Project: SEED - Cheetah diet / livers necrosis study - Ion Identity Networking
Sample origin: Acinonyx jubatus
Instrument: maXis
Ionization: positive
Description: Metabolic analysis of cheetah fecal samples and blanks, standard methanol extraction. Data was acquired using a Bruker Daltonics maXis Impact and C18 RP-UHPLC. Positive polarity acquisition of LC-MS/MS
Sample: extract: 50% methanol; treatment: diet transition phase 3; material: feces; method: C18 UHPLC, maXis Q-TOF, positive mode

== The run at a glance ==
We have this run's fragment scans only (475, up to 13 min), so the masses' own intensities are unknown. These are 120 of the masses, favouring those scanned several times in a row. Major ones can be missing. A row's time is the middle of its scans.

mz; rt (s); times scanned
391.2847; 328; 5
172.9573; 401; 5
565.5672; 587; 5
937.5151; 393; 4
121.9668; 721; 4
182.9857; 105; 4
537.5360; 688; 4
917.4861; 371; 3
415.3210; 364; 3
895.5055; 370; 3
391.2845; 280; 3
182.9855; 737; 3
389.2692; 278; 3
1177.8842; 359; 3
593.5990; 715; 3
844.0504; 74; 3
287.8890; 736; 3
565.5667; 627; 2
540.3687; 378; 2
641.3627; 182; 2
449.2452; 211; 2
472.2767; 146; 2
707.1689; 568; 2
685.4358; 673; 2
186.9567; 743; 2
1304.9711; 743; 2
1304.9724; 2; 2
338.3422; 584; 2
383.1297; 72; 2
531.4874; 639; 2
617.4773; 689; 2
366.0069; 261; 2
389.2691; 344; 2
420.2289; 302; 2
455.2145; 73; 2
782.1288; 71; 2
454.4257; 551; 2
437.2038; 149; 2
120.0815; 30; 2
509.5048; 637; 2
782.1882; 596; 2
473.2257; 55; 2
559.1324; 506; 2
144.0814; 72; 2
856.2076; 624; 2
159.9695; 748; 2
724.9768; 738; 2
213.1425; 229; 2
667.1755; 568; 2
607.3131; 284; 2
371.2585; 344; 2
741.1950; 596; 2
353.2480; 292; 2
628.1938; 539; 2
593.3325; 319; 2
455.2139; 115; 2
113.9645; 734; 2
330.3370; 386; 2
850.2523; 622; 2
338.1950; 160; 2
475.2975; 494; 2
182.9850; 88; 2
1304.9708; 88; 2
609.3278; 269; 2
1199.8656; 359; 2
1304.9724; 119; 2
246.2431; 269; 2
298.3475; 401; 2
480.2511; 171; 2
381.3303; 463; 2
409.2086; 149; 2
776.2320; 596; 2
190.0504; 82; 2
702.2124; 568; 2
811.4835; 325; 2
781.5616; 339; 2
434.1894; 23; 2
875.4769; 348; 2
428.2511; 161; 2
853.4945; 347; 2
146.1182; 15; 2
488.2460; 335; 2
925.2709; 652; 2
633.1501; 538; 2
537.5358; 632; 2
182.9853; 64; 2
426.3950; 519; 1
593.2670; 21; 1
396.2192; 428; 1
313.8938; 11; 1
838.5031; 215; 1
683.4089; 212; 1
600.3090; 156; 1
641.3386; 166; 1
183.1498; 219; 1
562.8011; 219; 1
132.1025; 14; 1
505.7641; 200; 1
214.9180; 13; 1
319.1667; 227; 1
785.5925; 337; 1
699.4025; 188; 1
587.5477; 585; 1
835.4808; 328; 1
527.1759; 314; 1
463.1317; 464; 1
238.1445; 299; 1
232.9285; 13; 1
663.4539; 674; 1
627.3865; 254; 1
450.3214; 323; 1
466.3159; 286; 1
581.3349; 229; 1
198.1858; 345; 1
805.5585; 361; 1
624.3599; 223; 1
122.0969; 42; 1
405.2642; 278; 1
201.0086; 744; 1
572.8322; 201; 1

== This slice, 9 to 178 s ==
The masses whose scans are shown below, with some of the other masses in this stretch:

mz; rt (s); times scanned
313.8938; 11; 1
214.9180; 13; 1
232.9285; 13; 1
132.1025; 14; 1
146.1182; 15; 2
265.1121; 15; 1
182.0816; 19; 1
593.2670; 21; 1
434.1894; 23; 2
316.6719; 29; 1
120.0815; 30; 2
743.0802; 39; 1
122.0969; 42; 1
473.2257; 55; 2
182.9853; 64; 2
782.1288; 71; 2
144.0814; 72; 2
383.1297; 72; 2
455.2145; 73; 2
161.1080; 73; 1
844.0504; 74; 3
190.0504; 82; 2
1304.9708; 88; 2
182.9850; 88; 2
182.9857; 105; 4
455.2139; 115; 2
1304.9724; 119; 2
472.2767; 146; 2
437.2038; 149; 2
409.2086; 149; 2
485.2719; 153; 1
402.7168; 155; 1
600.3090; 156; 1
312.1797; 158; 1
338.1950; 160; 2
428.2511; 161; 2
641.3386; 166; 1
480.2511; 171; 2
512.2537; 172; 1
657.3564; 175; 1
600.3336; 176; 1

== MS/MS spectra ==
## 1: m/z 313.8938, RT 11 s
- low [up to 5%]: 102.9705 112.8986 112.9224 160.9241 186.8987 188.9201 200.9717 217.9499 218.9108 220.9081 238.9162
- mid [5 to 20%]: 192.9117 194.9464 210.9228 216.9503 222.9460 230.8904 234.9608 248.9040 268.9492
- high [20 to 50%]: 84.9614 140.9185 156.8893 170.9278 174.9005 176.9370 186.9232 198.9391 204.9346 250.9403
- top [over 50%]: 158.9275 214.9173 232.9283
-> Likely inorganic or metal-containing ion.

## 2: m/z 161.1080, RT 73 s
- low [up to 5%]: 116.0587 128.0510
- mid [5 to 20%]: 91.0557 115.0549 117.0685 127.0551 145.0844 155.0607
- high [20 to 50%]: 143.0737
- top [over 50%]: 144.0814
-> [M+H]+ of C10H12N2, probably Tryptamine, NCCc1c[nH]c2ccccc12. Likely class: Indoles and derivatives.
Assigned peaks: 144.0814 C10H10N+ loss of NH3; 143.0737 C10H9N+•; 115.0549 C9H7+ loss of CH6N2
Structure candidates for C10H12N2 [M+H]+, most likely first: Tryptamine, NCCc1c[nH]c2ccccc12: 0.83; not listed: 0.17

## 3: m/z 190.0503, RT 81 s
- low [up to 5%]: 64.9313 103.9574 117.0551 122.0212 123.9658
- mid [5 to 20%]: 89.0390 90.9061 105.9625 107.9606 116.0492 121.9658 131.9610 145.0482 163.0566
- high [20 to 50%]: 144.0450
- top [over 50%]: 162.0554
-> Tentatively Kynurenic acid, O=C(O)c1cc(=O)c2ccccc2[nH]1 (C10H7NO3, [M+H]+). The call may need more than this one scan.
Assigned peaks: 162.0554 C9H8NO2+ loss of CO; 144.0450 C9H6NO+ loss of CH2O2; 116.0492 C8H6N+ loss of C2H2O3; 89.0390 C7H5+
Structure candidates for C10H7NO3 [M+H]+, most likely first: Kynurenic acid, O=C(O)c1cc(=O)c2ccccc2[nH]1: 0.60; not listed: 0.40

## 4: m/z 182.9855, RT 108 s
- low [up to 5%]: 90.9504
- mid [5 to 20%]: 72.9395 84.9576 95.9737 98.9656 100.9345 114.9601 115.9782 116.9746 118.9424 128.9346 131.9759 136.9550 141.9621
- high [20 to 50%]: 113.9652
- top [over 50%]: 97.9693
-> Likely inorganic or metal-containing ion.

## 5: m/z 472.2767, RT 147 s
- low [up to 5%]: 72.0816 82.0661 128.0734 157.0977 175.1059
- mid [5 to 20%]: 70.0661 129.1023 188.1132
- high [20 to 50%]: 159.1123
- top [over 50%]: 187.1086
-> Ion formula probably C21H38N5O7+.
Assigned peaks: 187.1086 C8H15N2O3+; 157.0977 C7H13N2O2+; 129.1023 C6H13N2O+; 72.0816 C4H10N+; 70.0661 C4H8N+

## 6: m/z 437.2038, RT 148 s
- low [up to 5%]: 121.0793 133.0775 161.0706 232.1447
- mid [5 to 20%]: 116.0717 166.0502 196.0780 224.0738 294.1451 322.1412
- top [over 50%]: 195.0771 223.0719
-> Ion formula probably C20H29N4O7+.
Assigned peaks: 322.1412 C15H20N3O5+; 294.1451 C14H20N3O4+; 232.1447 C13H18N3O+; 223.0719 C10H11N2O4+; 195.0771 C9H11N2O3+; 166.0502 C8H8NO3+; 116.0717 C5H10NO2+

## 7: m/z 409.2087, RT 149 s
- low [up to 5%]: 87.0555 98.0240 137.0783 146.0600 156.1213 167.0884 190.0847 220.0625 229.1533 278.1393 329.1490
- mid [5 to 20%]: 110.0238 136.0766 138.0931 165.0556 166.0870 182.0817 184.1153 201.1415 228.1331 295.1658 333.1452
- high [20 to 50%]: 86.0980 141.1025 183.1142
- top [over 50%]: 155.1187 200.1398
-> Tentatively Asn-Leu-Tyr, CC(C)CC(NC(=O)C(N)CC(N)=O)C(=O)NC(Cc1ccc(O)cc1)C(=O)O or a related isomer (C19H28N4O6, [M+H]+).
Assigned peaks: 333.1452 C17H21N2O5+ loss of C2H8N2O; 295.1658 C15H23N2O4+; 200.1398 C9H18N3O2+; 183.1142 C9H15N2O2+; 182.0817 C9H12NO3+; 166.0870 C9H12NO2+; 165.0556 C9H9O3+; 155.1187 C8H15N2O+; 146.0600 C9H8NO+; 141.1025 C7H13N2O+; 136.0766 C8H10NO+; 110.0238 C5H4NO2+; 98.0240 C4H4NO2+; 87.0555 C3H7N2O+
Structure candidates for C19H28N4O6 [M+H]+, most likely first: Asn-Leu-Tyr, CC(C)CC(NC(=O)C(N)CC(N)=O)C(=O)NC(Cc1ccc(O)cc1)C(=O)O: 0.42; Asn-Ile-Tyr, CCC(C)C(NC(=O)C(N)CC(N)=O)C(=O)NC(Cc1ccc(O)cc1)C(=O)O: 0.10; not listed: 0.48

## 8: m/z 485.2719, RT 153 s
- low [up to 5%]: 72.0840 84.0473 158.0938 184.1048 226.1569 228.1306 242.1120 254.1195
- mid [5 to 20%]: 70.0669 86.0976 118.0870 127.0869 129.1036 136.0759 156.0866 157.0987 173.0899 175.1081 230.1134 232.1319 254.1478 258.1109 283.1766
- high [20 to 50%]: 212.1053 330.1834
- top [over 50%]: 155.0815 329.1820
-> Likely formula C21H36N6O7 ([M+H]+, ion C21H37N6O7+). This scan alone may not settle the call.
Assigned peaks: 329.1820 C14H25N4O5+; 254.1478 C7H20N5O5+; 212.1053 C11H16O4+•; 175.1081 C7H15N2O3+; 157.0987 C7H13N2O2+; 155.0815 C7H11N2O2+; 136.0759 C8H10NO+; 129.1036 C6H13N2O+; 127.0869 C6H11N2O+; 118.0870 C5H12NO2+; 86.0976 C5H12N+

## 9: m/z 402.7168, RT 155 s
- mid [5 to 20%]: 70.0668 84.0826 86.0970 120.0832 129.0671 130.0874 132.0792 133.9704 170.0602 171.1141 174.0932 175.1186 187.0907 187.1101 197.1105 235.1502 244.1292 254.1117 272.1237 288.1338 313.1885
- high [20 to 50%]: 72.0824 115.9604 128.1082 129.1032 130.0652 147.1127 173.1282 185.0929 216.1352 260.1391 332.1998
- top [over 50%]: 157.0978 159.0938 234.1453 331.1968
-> Small ions: 157.0978 C7H13N2O2+, 147.1127 C6H15N2O2+, 130.0874 C6H12NO2+, 130.0652 C9H8N+, 129.1032 C6H13N2O+, 128.1082 C7H14NO+, 86.0970 C5H12N+. Often a marker: 130.0652 (indole methylene); isomers are possible. No formula scored well. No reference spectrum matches.

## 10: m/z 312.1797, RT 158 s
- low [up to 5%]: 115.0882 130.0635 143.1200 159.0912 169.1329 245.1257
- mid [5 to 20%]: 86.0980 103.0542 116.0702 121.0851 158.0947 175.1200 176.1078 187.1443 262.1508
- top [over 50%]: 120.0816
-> Small ions: 120.0816 C8H10N+, 103.0542 C8H7+. Often a marker: 120.0816 (phenylalanine immonium); isomers are possible. Tentative formulas, best first: C16H26NO5+ 0.14. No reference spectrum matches.

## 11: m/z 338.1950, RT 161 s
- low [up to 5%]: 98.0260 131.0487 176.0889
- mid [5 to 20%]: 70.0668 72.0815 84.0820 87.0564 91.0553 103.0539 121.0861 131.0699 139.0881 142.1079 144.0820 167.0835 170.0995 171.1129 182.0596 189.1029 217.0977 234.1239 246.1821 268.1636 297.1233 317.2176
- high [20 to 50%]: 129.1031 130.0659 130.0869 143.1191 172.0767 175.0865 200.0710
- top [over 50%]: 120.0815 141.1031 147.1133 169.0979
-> Ion formula probably C16H29NNaO5+. This ion alone may not settle the call.

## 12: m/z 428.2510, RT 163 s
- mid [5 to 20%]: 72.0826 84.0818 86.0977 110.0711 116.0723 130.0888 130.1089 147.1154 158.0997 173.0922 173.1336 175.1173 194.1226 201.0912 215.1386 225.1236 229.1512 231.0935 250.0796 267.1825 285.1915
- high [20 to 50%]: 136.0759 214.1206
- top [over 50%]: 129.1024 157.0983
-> Tentatively CC(C)C(NC(=O)CN)C(=O)NCC(=O)NC(C(=O)N1CCCC1C(=O)O)C(C)C or a related isomer (C19H33N5O6, [M+H]+). Likely class: Polypeptides.
Assigned peaks: 267.1825 C13H23N4O2+; 250.0796 C6H12N5O6+; 231.0935 C16H11N2+; 225.1236 C11H17N2O3+; 201.0912 C13H13O2+; 173.1336 C13H17+; 173.0922 C7H13N2O3+; 157.0983 C7H13N2O2+; 136.0759 C8H10NO+; 129.1024 C6H13N2O+; 110.0711 C5H8N3+; 86.0977 C5H12N+; 84.0818 C5H10N+

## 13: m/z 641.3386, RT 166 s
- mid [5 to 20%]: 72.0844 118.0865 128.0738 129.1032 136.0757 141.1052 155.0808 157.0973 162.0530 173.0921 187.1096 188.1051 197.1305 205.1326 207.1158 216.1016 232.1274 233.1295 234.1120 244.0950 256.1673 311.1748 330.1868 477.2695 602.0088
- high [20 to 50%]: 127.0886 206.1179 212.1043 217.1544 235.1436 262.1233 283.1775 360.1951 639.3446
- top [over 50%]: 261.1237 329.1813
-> Small ions: 173.0921 C7H13N2O3+, 129.1032 C6H13N2O+, 118.0865 C5H12NO2+. No formula scored well. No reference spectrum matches.

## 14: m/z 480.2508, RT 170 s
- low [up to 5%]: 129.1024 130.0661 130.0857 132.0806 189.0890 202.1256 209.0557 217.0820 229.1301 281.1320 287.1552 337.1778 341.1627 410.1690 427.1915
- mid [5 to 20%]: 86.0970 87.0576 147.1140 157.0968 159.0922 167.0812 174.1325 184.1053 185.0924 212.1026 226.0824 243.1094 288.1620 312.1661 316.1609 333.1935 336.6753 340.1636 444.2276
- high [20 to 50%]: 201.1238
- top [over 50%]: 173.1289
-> Small ions: 159.0922 C10H11N2+, 86.0970 C5H12N+. No formula scored well. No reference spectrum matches.

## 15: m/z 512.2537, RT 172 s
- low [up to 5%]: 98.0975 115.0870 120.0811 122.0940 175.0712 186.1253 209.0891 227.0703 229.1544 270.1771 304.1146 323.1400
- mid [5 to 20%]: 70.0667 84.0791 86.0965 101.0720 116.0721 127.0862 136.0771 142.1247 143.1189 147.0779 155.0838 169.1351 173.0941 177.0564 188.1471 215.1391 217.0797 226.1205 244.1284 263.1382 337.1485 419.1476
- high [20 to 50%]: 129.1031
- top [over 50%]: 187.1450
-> Small ions: 143.1189 C7H15N2O+, 129.1031 C6H13N2O+, 101.0720 C4H9N2O+, 86.0965 C5H12N+. No formula scored well. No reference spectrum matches.

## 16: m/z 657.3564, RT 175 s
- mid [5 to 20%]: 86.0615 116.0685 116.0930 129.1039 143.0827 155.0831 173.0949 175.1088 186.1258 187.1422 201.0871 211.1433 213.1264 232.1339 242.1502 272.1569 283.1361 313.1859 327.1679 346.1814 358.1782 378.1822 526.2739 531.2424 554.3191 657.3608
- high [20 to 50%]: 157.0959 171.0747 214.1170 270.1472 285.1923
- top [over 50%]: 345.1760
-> Ion formula probably C28H49N8O10+.
Assigned peaks: 657.3608 C28H49N8O10+ (precursor); 531.2424 C21H35N6O10+; 345.1760 C13H29O10+; 313.1859 C13H29O8+; 285.1923 C13H25N4O3+; 283.1361 C7H19N6O6+; 272.1569 C7H22N5O6+; 270.1472 C13H16N7+; 242.1502 C11H20N3O3+; 232.1339 C14H18NO2+; 201.0871 C8H13N2O4+; 175.1088 C7H15N2O3+; 155.0831 C7H11N2O2+; 143.0827 C6H11N2O2+

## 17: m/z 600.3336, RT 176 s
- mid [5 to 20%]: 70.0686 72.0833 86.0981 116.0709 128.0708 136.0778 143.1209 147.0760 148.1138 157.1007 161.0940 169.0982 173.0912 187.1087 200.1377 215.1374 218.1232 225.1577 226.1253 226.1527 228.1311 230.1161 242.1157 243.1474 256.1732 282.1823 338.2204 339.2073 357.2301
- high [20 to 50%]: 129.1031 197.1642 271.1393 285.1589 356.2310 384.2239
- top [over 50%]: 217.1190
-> Ion formula probably C26H46N7O9+. This scan alone may not settle the call.
Assigned peaks: 384.2239 C16H34NO9+; 356.2310 C16H30N5O4+; 338.2204 C16H28N5O3+; 282.1823 C14H24N3O3+; 271.1393 C10H23O8+; 242.1157 C11H12N7+; 230.1161 C10H12N7+; 228.1311 C5H18N5O5+; 226.1527 C6H20N5O4+; 217.1190 C9H17N2O4+; 187.1087 C8H15N2O3+; 169.0982 C8H13N2O2+; 129.1031 C6H13N2O+; 128.0708 C6H10NO2+; 116.0709 C5H10NO2+

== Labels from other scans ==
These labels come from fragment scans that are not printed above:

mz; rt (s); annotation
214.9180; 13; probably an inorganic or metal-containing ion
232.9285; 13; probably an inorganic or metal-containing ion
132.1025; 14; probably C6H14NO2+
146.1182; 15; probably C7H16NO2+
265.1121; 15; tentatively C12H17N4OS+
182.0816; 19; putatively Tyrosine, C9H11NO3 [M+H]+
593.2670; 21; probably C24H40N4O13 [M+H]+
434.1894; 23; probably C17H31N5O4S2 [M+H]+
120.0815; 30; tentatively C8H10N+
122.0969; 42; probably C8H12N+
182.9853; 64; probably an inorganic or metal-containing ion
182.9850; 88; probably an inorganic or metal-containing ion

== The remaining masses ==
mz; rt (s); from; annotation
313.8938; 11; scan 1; probably an inorganic or metal-containing ion
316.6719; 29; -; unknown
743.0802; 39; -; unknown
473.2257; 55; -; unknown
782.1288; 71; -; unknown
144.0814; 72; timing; probably [M+H-NH3]+ of the molecule that gives 161.1080 (likely Tryptamine)
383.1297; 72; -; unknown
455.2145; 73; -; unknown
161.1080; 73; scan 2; likely Tryptamine, C10H12N2 [M+H]+
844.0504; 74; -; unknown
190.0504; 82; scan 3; tentatively Kynurenic acid, C10H7NO3 [M+H]+
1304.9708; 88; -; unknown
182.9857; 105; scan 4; probably an inorganic or metal-containing ion
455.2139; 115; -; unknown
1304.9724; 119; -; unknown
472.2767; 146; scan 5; tentatively C21H38N5O7+
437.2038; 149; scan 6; tentatively C20H29N4O7+
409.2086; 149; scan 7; tentatively Asn-Leu-Tyr or an isomer, C19H28N4O6 [M+H]+
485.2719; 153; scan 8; probably C21H36N6O7 [M+H]+
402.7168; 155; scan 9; unknown
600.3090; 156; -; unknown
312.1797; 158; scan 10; unknown
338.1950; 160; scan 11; tentatively C16H29NNaO5+
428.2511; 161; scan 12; tentatively CC(C)C(NC(=O)CN)C(=O)NCC(=O)NC(C(=O)N1CCCC1C(=O)O)C(C)C or an isomer, C19H33N5O6 [M+H]+
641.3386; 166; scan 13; unknown
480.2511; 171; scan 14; unknown
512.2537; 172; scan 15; unknown
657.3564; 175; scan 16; tentatively C28H49N8O10+
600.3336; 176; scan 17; tentatively C26H46N7O9+

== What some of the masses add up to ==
- At 73 s, 2 masses probably come from one molecule, likely Tryptamine (C10H12N2): 161.1080 [M+H]+ and 144.0814 [M+H-NH3]+.